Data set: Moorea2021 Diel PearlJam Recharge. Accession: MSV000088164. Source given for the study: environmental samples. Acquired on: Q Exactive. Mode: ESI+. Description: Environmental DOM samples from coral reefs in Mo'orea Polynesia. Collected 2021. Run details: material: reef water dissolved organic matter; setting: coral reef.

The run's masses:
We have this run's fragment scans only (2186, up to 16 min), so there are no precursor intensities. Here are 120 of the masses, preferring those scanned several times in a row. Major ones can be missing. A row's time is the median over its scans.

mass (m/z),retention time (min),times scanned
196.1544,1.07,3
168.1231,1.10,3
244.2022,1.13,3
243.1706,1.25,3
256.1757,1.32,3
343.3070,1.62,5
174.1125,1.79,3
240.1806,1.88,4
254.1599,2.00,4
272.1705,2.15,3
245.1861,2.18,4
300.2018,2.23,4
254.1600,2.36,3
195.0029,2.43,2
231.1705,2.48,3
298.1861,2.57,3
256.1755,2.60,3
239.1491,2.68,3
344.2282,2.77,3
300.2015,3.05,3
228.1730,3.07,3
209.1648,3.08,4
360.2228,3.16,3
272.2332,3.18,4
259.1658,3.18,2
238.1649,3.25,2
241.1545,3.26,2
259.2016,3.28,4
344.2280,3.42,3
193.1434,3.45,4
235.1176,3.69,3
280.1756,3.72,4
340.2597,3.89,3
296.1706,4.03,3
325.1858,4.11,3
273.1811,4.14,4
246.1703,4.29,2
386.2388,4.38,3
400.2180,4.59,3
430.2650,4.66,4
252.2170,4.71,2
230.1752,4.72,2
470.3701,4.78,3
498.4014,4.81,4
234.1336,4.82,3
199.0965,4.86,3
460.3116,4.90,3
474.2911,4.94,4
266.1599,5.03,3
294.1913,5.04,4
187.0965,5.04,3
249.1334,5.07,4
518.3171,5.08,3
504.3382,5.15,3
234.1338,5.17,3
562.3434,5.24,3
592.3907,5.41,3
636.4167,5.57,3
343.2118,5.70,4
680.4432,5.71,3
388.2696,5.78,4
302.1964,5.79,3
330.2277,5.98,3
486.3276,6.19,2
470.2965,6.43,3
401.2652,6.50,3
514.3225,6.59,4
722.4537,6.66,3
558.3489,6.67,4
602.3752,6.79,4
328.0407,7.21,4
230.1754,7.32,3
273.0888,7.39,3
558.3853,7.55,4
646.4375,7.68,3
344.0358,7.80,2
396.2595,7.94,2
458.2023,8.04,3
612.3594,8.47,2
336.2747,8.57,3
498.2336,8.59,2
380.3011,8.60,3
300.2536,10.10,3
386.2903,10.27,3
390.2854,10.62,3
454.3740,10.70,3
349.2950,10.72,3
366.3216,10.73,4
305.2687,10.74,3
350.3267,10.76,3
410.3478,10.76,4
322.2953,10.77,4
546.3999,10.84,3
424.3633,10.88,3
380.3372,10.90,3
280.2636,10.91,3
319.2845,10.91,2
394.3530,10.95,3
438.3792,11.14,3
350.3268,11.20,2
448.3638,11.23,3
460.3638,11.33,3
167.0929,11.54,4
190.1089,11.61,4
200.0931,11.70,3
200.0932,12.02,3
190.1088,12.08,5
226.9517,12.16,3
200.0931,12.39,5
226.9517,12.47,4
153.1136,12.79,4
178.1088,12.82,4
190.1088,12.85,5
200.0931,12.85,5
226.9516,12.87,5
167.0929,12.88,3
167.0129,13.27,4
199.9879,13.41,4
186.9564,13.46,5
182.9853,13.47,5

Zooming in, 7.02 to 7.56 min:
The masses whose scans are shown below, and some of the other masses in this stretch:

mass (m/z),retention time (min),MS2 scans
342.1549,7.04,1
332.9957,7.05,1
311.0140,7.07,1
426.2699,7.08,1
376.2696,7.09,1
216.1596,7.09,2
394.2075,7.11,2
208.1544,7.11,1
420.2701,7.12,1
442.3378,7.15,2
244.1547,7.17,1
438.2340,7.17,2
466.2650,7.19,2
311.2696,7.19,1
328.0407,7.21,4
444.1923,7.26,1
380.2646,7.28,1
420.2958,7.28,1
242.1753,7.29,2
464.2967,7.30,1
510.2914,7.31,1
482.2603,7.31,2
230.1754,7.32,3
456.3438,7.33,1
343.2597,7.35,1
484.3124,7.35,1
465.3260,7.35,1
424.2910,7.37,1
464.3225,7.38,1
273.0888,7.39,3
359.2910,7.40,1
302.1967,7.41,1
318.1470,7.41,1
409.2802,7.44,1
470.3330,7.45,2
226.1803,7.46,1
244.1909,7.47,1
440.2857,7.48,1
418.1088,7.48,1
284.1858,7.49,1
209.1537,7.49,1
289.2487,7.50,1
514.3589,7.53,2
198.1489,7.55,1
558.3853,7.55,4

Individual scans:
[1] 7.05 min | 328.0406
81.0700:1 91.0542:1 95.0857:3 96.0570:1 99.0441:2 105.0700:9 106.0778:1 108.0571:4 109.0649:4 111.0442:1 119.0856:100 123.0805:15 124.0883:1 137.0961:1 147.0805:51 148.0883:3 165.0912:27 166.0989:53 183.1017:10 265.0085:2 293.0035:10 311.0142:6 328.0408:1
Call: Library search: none. Ranked ion formulas (unconfirmed): C14H15ClNO4S+ 0.44. By mass alone: 123.0805 C8H11O+, 119.0856 C9H11+, 105.0700 C8H9+.

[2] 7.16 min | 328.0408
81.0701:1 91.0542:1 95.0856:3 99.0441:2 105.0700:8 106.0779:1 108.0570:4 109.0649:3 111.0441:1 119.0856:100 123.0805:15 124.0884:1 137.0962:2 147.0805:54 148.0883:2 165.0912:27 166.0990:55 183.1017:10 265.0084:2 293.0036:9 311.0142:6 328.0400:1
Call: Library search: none. Ranked ion formulas (unconfirmed): C14H15ClNO4S+ 0.44. By mass alone: 123.0805 C8H11O+, 119.0856 C9H11+, 105.0700 C8H9+.

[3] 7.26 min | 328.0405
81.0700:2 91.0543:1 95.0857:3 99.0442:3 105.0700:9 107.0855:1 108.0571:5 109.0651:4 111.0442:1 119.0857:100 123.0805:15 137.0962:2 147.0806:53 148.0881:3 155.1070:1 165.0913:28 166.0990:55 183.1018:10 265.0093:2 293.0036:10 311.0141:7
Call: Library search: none. Ranked ion formulas (unconfirmed): C14H15ClNO4S+ 0.43. By mass alone: 123.0805 C8H11O+, 119.0857 C9H11+, 105.0700 C8H9+.

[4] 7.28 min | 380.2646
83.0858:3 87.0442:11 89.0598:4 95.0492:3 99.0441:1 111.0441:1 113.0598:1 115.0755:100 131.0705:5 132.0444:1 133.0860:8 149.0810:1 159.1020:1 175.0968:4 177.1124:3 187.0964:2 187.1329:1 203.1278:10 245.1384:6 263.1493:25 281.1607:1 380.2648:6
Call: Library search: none. Ranked ion formulas (unconfirmed): C18H38NO7+ 0.82. Top candidate: [M+NH4]+ of C18H34O7. Assuming C18H38NO7+: fragments: 263.1493 C12H23O6+, 203.1278 C10H19O4+, 133.0860 C6H13O3+, 131.0705 C6H11O3+, 115.0755 C6H11O2+, 87.0442 C4H7O2+.

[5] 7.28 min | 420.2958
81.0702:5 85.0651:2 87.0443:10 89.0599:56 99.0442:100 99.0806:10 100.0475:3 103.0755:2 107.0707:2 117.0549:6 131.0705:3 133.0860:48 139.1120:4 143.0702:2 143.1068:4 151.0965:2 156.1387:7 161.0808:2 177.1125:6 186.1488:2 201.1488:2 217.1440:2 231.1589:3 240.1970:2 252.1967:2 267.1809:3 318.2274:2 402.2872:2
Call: Ion formula probably C21H42NO7+. (p = 0.85).
Fragment ions: m/z 81.0702 C6H9+; m/z 87.0443 C4H7O2+; m/z 89.0599 C4H9O2+; m/z 99.0442 C5H7O2+; m/z 99.0806 C6H11O+; m/z 117.0549 C5H9O3+; m/z 133.0860 C6H13O3+; m/z 156.1387 C9H18NO+; m/z 177.1125 C8H17O4+

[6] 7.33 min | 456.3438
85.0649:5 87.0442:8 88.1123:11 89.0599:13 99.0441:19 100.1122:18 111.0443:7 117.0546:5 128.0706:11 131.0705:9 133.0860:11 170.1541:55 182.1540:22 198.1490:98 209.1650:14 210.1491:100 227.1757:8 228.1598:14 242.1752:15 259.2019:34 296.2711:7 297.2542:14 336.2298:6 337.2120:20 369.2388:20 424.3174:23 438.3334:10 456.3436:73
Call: Ion C24H46N3O5+, likely [M+H]+ of C24H45N3O5; structure open. (p = 0.97).
Fragment ions: m/z 85.0649 C5H9O+; m/z 87.0442 C4H7O2+; m/z 88.1123 C5H14N+; m/z 99.0441 C5H7O2+; m/z 100.1122 C6H14N+; m/z 111.0443 C6H7O2+; m/z 117.0546 C5H9O3+; m/z 128.0706 C6H10NO2+; m/z 131.0705 C6H11O3+; m/z 170.1541 C10H20NO+; m/z 182.1540 C11H20NO+; m/z 198.1490 C11H20NO2+; m/z 209.1650 C12H21N2O+; m/z 210.1491 C12H20NO2+; m/z 227.1757 C12H23N2O2+; m/z 228.1598 C12H22NO3+; m/z 242.1752 C13H24NO3+; m/z 259.2019 C13H27N2O3+; m/z 297.2542 C17H33N2O2+; m/z 369.2388 C19H33N2O5+ (C5H13N lost); m/z 424.3174 C23H42N3O4+ (CH4O lost); m/z 438.3334 C24H44N3O4+ (H2O lost); m/z 456.3436 C24H46N3O5+ (precursor)

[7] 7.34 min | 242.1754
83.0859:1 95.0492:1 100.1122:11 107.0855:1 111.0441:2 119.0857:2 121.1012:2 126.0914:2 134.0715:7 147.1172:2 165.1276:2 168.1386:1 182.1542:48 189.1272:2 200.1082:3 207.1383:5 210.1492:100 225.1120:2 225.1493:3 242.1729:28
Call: The ion is C13H24NO3+. (p = 1.00).
Fragment ions: m/z 100.1122 C6H14N+; m/z 182.1542 C11H20NO+ (C2H4O2 lost); m/z 207.1383 C13H19O2+ (H2O + NH3 lost); m/z 210.1492 C12H20NO2+ (CH4O lost); m/z 242.1729 C13H24NO3+ (precursor)

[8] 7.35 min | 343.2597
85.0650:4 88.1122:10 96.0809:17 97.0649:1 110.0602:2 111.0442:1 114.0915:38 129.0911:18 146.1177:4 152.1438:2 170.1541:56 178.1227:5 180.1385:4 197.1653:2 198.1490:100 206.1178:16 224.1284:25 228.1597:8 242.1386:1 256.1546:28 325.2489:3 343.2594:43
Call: Ion C18H35N2O4+, likely [M+H]+ of C18H34N2O4; structure open. (p = 1.00).
Fragment ions: m/z 88.1122 C5H14N+; m/z 96.0809 C6H10N+; m/z 114.0915 C6H12NO+; m/z 129.0911 C7H13O2+; m/z 146.1177 C7H16NO2+; m/z 170.1541 C10H20NO+; m/z 178.1227 C11H16NO+; m/z 180.1385 C11H18NO+; m/z 198.1490 C11H20NO2+; m/z 228.1597 C12H22NO3+; m/z 256.1546 C13H22NO4+ (C5H13N lost); m/z 343.2594 C18H35N2O4+ (precursor)
Chance of each structure for C18H34N2O4 [M+H]+: CCCCCNC(=O)CCCCC(=O)NCCCCCC(=O)OC (in silico), p=18%; none of these, p=82%

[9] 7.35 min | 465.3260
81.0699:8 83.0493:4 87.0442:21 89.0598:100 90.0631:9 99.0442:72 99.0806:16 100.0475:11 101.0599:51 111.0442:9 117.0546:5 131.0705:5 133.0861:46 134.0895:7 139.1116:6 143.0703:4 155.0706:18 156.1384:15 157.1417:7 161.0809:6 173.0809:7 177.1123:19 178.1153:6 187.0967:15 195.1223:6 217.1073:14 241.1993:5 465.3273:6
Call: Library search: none. Formula: undetermined. By mass alone: 161.0809 C7H13O4+, 156.1384 C9H18NO+, 155.0706 C8H11O3+, 139.1116 C9H15O+, 133.0861 C6H13O3+, 131.0705 C6H11O3+, 117.0546 C5H9O3+, 111.0442 C6H7O2+, 101.0599 C5H9O2+, 99.0806 C6H11O+, 99.0442 C5H7O2+, 89.0598 C4H9O2+, 87.0442 C4H7O2+, 81.0699 C6H9+.

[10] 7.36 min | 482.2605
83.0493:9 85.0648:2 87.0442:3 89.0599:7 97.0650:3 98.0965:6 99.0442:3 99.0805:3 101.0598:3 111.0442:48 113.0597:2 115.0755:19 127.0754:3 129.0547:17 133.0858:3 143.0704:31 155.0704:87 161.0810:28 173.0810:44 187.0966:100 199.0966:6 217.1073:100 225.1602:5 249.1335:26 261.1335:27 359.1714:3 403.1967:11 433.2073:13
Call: Ion C21H40NO11+, likely [M+NH4]+ of C21H36O11; structure open. (p = 0.95).
Fragment ions: m/z 83.0493 C5H7O+; m/z 89.0599 C4H9O2+; m/z 111.0442 C6H7O2+; m/z 115.0755 C6H11O2+; m/z 129.0547 C6H9O3+; m/z 143.0704 C7H11O3+; m/z 155.0704 C8H11O3+; m/z 161.0810 C7H13O4+; m/z 173.0810 C8H13O4+; m/z 187.0966 C9H15O4+; m/z 199.0966 C10H15O4+; m/z 217.1073 C10H17O5+; m/z 249.1335 C11H21O6+; m/z 261.1335 C12H21O6+; m/z 403.1967 C19H31O9+; m/z 433.2073 C20H33O10+

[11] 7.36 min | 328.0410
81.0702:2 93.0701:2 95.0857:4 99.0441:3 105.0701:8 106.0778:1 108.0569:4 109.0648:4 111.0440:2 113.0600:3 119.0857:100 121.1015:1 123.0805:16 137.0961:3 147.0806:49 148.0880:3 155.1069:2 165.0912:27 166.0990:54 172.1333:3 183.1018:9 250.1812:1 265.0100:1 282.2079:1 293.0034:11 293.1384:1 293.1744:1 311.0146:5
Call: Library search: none. Ranked ion formulas (unconfirmed): C14H15ClNO4S+ 0.41. Losses from the precursor: H2O + NH3 to 293.0034. By mass alone: 123.0805 C8H11O+, 119.0857 C9H11+, 105.0701 C8H9+.

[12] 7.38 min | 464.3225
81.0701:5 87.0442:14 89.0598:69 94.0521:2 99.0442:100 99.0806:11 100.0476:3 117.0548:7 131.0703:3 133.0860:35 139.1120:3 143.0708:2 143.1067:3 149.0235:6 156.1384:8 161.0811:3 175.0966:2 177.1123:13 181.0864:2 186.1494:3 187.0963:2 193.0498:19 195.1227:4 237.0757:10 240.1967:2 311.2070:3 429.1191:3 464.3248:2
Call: Ion formula probably C23H46NO8+. (p = 0.57).
Fragment ions: m/z 81.0701 C6H9+; m/z 87.0442 C4H7O2+; m/z 89.0598 C4H9O2+; m/z 99.0442 C5H7O2+; m/z 99.0806 C6H11O+; m/z 117.0548 C5H9O3+; m/z 133.0860 C6H13O3+; m/z 149.0235 C8H5O3+; m/z 156.1384 C9H18NO+; m/z 177.1123 C8H17O4+; m/z 193.0498 C10H9O4+; m/z 195.1227 C8H19O5+; m/z 237.0757 C12H13O5+; m/z 464.3248 C23H46NO8+ (precursor)

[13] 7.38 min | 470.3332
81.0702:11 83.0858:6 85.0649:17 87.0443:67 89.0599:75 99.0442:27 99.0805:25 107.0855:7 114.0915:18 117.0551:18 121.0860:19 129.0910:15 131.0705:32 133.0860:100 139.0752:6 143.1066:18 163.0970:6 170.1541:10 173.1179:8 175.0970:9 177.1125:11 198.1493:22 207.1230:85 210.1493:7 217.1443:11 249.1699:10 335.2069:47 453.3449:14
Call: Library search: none. Ranked ion formulas (unconfirmed): C22H48NO9+ 0.44. By mass alone: 173.1179 C9H17O3+, 170.1541 C10H20NO+, 163.0970 C7H15O4+, 143.1066 C8H15O2+, 133.0860 C6H13O3+, 131.0705 C6H11O3+, 129.0910 C7H13O2+, 121.0860 C5H13O3+, 117.0551 C5H9O3+, 114.0915 C6H12NO+, 107.0855 C8H11+, 99.0805 C6H11O+, 99.0442 C5H7O2+, 89.0599 C4H9O2+, 87.0443 C4H7O2+, 85.0649 C5H9O+, 83.0858 C6H11+, 81.0702 C6H9+.

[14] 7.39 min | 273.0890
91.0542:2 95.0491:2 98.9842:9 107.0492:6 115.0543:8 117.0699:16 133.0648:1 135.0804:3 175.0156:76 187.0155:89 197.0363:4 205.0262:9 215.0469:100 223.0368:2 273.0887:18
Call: Ion formula probably C12H18O5P+. (p = 0.78).
Fragment ions: m/z 98.9842 H4O4P+; m/z 107.0492 C7H7O+; m/z 115.0543 C9H7+; m/z 117.0699 C9H9+; m/z 175.0156 C6H8O4P+ (C6H10O lost); m/z 187.0155 C7H8O4P+ (C5H10O lost); m/z 197.0363 C9H10O3P+ (C3H8O2 lost); m/z 205.0262 C7H10O5P+ (C5H8 lost); m/z 215.0469 C9H12O4P+ (C3H6O lost); m/z 273.0887 C12H18O5P+ (precursor)

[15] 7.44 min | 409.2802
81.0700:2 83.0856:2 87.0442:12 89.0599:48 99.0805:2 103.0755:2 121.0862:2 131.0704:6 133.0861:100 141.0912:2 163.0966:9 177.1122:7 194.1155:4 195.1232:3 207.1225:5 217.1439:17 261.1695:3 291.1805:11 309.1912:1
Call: The ion is C20H41O8+. (p = 0.91).
Fragment ions: m/z 87.0442 C4H7O2+; m/z 89.0599 C4H9O2+; m/z 131.0704 C6H11O3+; m/z 133.0861 C6H13O3+; m/z 163.0966 C7H15O4+; m/z 177.1122 C8H17O4+; m/z 207.1225 C9H19O5+; m/z 217.1439 C11H21O4+; m/z 291.1805 C14H27O6+

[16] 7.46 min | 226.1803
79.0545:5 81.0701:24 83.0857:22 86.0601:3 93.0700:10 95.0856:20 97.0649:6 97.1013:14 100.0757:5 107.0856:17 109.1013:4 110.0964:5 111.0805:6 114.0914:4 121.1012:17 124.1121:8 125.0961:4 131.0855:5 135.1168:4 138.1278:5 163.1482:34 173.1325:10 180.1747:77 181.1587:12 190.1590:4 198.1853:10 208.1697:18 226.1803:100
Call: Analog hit: Brassylic acid | O=C(O)CCCCCCCCCCCC(=O)O | [M+H-H2O]+ | delta -0.9840 | +HN -O. Ion formula C13H24NO2+. Reads as O replaced by NH (such as acid to amide). Treat the relationship as a lead only.
Fragment ions: m/z 79.0545 C6H7+; m/z 81.0701 C6H9+; m/z 83.0857 C6H11+; m/z 93.0700 C7H9+; m/z 95.0856 C7H11+; m/z 97.0649 C6H9O+; m/z 97.1013 C7H13+; m/z 100.0757 C5H10NO+; m/z 107.0856 C8H11+; m/z 109.1013 C8H13+; m/z 110.0964 C7H12N+; m/z 111.0805 C7H11O+; m/z 114.0914 C6H12NO+; m/z 121.1012 C9H13+; m/z 124.1121 C8H14N+; m/z 125.0961 C8H13O+; m/z 131.0855 C10H11+; m/z 135.1168 C10H15+ (C3H9NO2 lost); m/z 138.1278 C9H16N+ (C4H8O2 lost); m/z 163.1482 C12H19+ (CH5NO2 lost); m/z 173.1325 C13H17+ (2 H2O + NH3 lost); m/z 180.1747 C12H22N+ (CH2O2 lost); m/z 181.1587 C12H21O+ (CH3NO lost); m/z 190.1590 C13H20N+ (2 H2O lost); m/z 208.1697 C13H22NO+ (H2O lost); m/z 226.1803 C13H24NO2+ (precursor)

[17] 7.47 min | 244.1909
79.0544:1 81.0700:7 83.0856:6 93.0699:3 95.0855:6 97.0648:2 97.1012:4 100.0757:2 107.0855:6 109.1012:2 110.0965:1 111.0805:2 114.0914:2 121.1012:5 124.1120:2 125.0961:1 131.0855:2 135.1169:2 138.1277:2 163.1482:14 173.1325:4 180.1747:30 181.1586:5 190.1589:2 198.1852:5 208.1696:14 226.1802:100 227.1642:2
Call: Ion C13H26NO3+, likely [M+H]+ of C13H25NO3; structure open. (p = 0.99).
Fragment ions: m/z 81.0700 C6H9+; m/z 83.0856 C6H11+; m/z 95.0855 C7H11+; m/z 97.1012 C7H13+; m/z 107.0855 C8H11+; m/z 121.1012 C9H13+; m/z 163.1482 C12H19+; m/z 173.1325 C13H17+; m/z 180.1747 C12H22N+ (CH2O2 + H2O lost); m/z 181.1586 C12H21O+ (CH5NO2 lost); m/z 198.1852 C12H24NO+ (CH2O2 lost); m/z 208.1696 C13H22NO+ (2 H2O lost); m/z 226.1802 C13H24NO2+ (H2O lost)
Chance of each structure for C13H25NO3 [M+H]+: 13-amino-13-oxotridecanoic acid, NC(=O)CCCCCCCCCCCC(=O)O (in silico), p=21%; none of these, p=79%

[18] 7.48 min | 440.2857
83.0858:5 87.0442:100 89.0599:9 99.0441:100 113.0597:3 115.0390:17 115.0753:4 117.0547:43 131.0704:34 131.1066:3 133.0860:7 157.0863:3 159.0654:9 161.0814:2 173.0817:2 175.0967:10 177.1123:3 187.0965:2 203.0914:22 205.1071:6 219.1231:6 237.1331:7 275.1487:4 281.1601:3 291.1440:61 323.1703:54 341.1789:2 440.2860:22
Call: Ion formula probably C20H42NO9+. (p = 0.59).
Fragment ions: m/z 83.0858 C6H11+; m/z 87.0442 C4H7O2+; m/z 89.0599 C4H9O2+; m/z 99.0441 C5H7O2+; m/z 115.0390 C5H7O3+; m/z 115.0753 C6H11O2+; m/z 117.0547 C5H9O3+; m/z 131.0704 C6H11O3+; m/z 133.0860 C6H13O3+; m/z 159.0654 C7H11O4+; m/z 175.0967 C8H15O4+; m/z 203.0914 C9H15O5+; m/z 205.1071 C9H17O5+; m/z 219.1231 C10H19O5+; m/z 237.1331 C10H21O6+; m/z 323.1703 C14H27O8+; m/z 440.2860 C20H42NO9+ (precursor)

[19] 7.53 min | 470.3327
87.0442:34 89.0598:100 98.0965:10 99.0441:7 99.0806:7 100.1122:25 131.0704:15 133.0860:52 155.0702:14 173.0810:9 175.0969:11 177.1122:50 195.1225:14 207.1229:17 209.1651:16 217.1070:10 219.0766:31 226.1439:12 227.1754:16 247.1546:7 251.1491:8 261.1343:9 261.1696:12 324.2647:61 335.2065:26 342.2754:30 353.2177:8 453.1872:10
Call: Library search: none. Formula: undetermined. By mass alone: 173.0810 C8H13O4+, 155.0702 C8H11O3+, 133.0860 C6H13O3+, 131.0704 C6H11O3+, 100.1122 C6H14N+, 99.0806 C6H11O+, 99.0441 C5H7O2+, 98.0965 C6H12N+, 89.0598 C4H9O2+, 87.0442 C4H7O2+.

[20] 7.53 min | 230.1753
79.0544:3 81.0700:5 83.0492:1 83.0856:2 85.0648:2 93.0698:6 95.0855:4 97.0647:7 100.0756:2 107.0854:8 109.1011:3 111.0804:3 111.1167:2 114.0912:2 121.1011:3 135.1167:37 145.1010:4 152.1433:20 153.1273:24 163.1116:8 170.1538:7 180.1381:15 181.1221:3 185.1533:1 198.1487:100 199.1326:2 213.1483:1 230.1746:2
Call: The ion is C12H24NO3+. (p = 1.00). Class: Fatty Acyls.
Fragment ions: m/z 81.0700 C6H9+; m/z 93.0698 C7H9+; m/z 95.0855 C7H11+; m/z 97.0647 C6H9O+; m/z 107.0854 C8H11+; m/z 135.1167 C10H15+; m/z 152.1433 C10H18N+ (C2H6O3 lost); m/z 153.1273 C10H17O+ (C2H7NO2 lost); m/z 163.1116 C11H15O+; m/z 170.1538 C10H20NO+ (C2H4O2 lost); m/z 180.1381 C11H18NO+; m/z 198.1487 C11H20NO2+ (CH4O lost); m/z 230.1746 C12H24NO3+ (precursor)

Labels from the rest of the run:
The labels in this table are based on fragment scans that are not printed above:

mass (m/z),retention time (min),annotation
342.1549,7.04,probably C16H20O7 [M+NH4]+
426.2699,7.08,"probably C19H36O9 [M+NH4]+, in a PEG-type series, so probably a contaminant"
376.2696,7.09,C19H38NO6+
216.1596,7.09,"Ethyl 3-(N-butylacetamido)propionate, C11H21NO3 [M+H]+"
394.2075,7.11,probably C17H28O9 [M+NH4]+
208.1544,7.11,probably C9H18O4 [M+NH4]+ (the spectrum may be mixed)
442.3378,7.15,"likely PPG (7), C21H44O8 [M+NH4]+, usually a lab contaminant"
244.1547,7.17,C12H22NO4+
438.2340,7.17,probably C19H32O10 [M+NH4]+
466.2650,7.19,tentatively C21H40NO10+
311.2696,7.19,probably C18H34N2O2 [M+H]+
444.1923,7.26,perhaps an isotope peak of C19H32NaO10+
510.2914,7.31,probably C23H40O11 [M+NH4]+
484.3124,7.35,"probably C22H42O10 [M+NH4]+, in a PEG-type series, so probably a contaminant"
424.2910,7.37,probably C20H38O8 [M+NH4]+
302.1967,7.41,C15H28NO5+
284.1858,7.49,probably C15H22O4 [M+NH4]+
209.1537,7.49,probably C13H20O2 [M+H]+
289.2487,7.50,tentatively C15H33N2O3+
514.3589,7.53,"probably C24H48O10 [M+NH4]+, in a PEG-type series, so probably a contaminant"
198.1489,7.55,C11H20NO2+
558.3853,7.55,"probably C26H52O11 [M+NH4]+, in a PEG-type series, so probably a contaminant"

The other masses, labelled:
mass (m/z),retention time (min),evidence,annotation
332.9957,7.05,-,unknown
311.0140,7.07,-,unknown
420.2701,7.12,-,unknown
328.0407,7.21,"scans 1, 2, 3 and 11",unknown
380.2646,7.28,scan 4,unknown
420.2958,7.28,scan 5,tentatively C21H42NO7+
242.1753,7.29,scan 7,C13H24NO3+
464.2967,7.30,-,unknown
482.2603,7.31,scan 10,probably C21H36O11 [M+NH4]+
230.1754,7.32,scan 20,C12H24NO3+
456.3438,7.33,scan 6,probably C24H45N3O5 [M+H]+
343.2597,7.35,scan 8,probably C18H34N2O4 [M+H]+
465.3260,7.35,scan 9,unknown
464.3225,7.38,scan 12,tentatively C23H46NO8+
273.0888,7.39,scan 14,tentatively C12H18O5P+
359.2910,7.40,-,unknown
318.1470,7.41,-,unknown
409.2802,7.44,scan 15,C20H41O8+
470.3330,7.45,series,"probably an ethoxylated polymer, one of a series 44.026 Da apart in neutral mass"
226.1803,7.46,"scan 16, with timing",probably [M+H-H2O]+ of the molecule that gives 244.1909 (C13H25NO3)
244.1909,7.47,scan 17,probably C13H25NO3 [M+H]+
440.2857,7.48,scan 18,"tentatively C20H42NO9+, in a PEG-type series, so probably a contaminant"
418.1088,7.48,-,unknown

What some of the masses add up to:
- At 7.47 min, 2 masses probably come from one molecule, C13H25NO3: 244.1909 [M+H]+ and 226.1803 [M+H-H2O]+.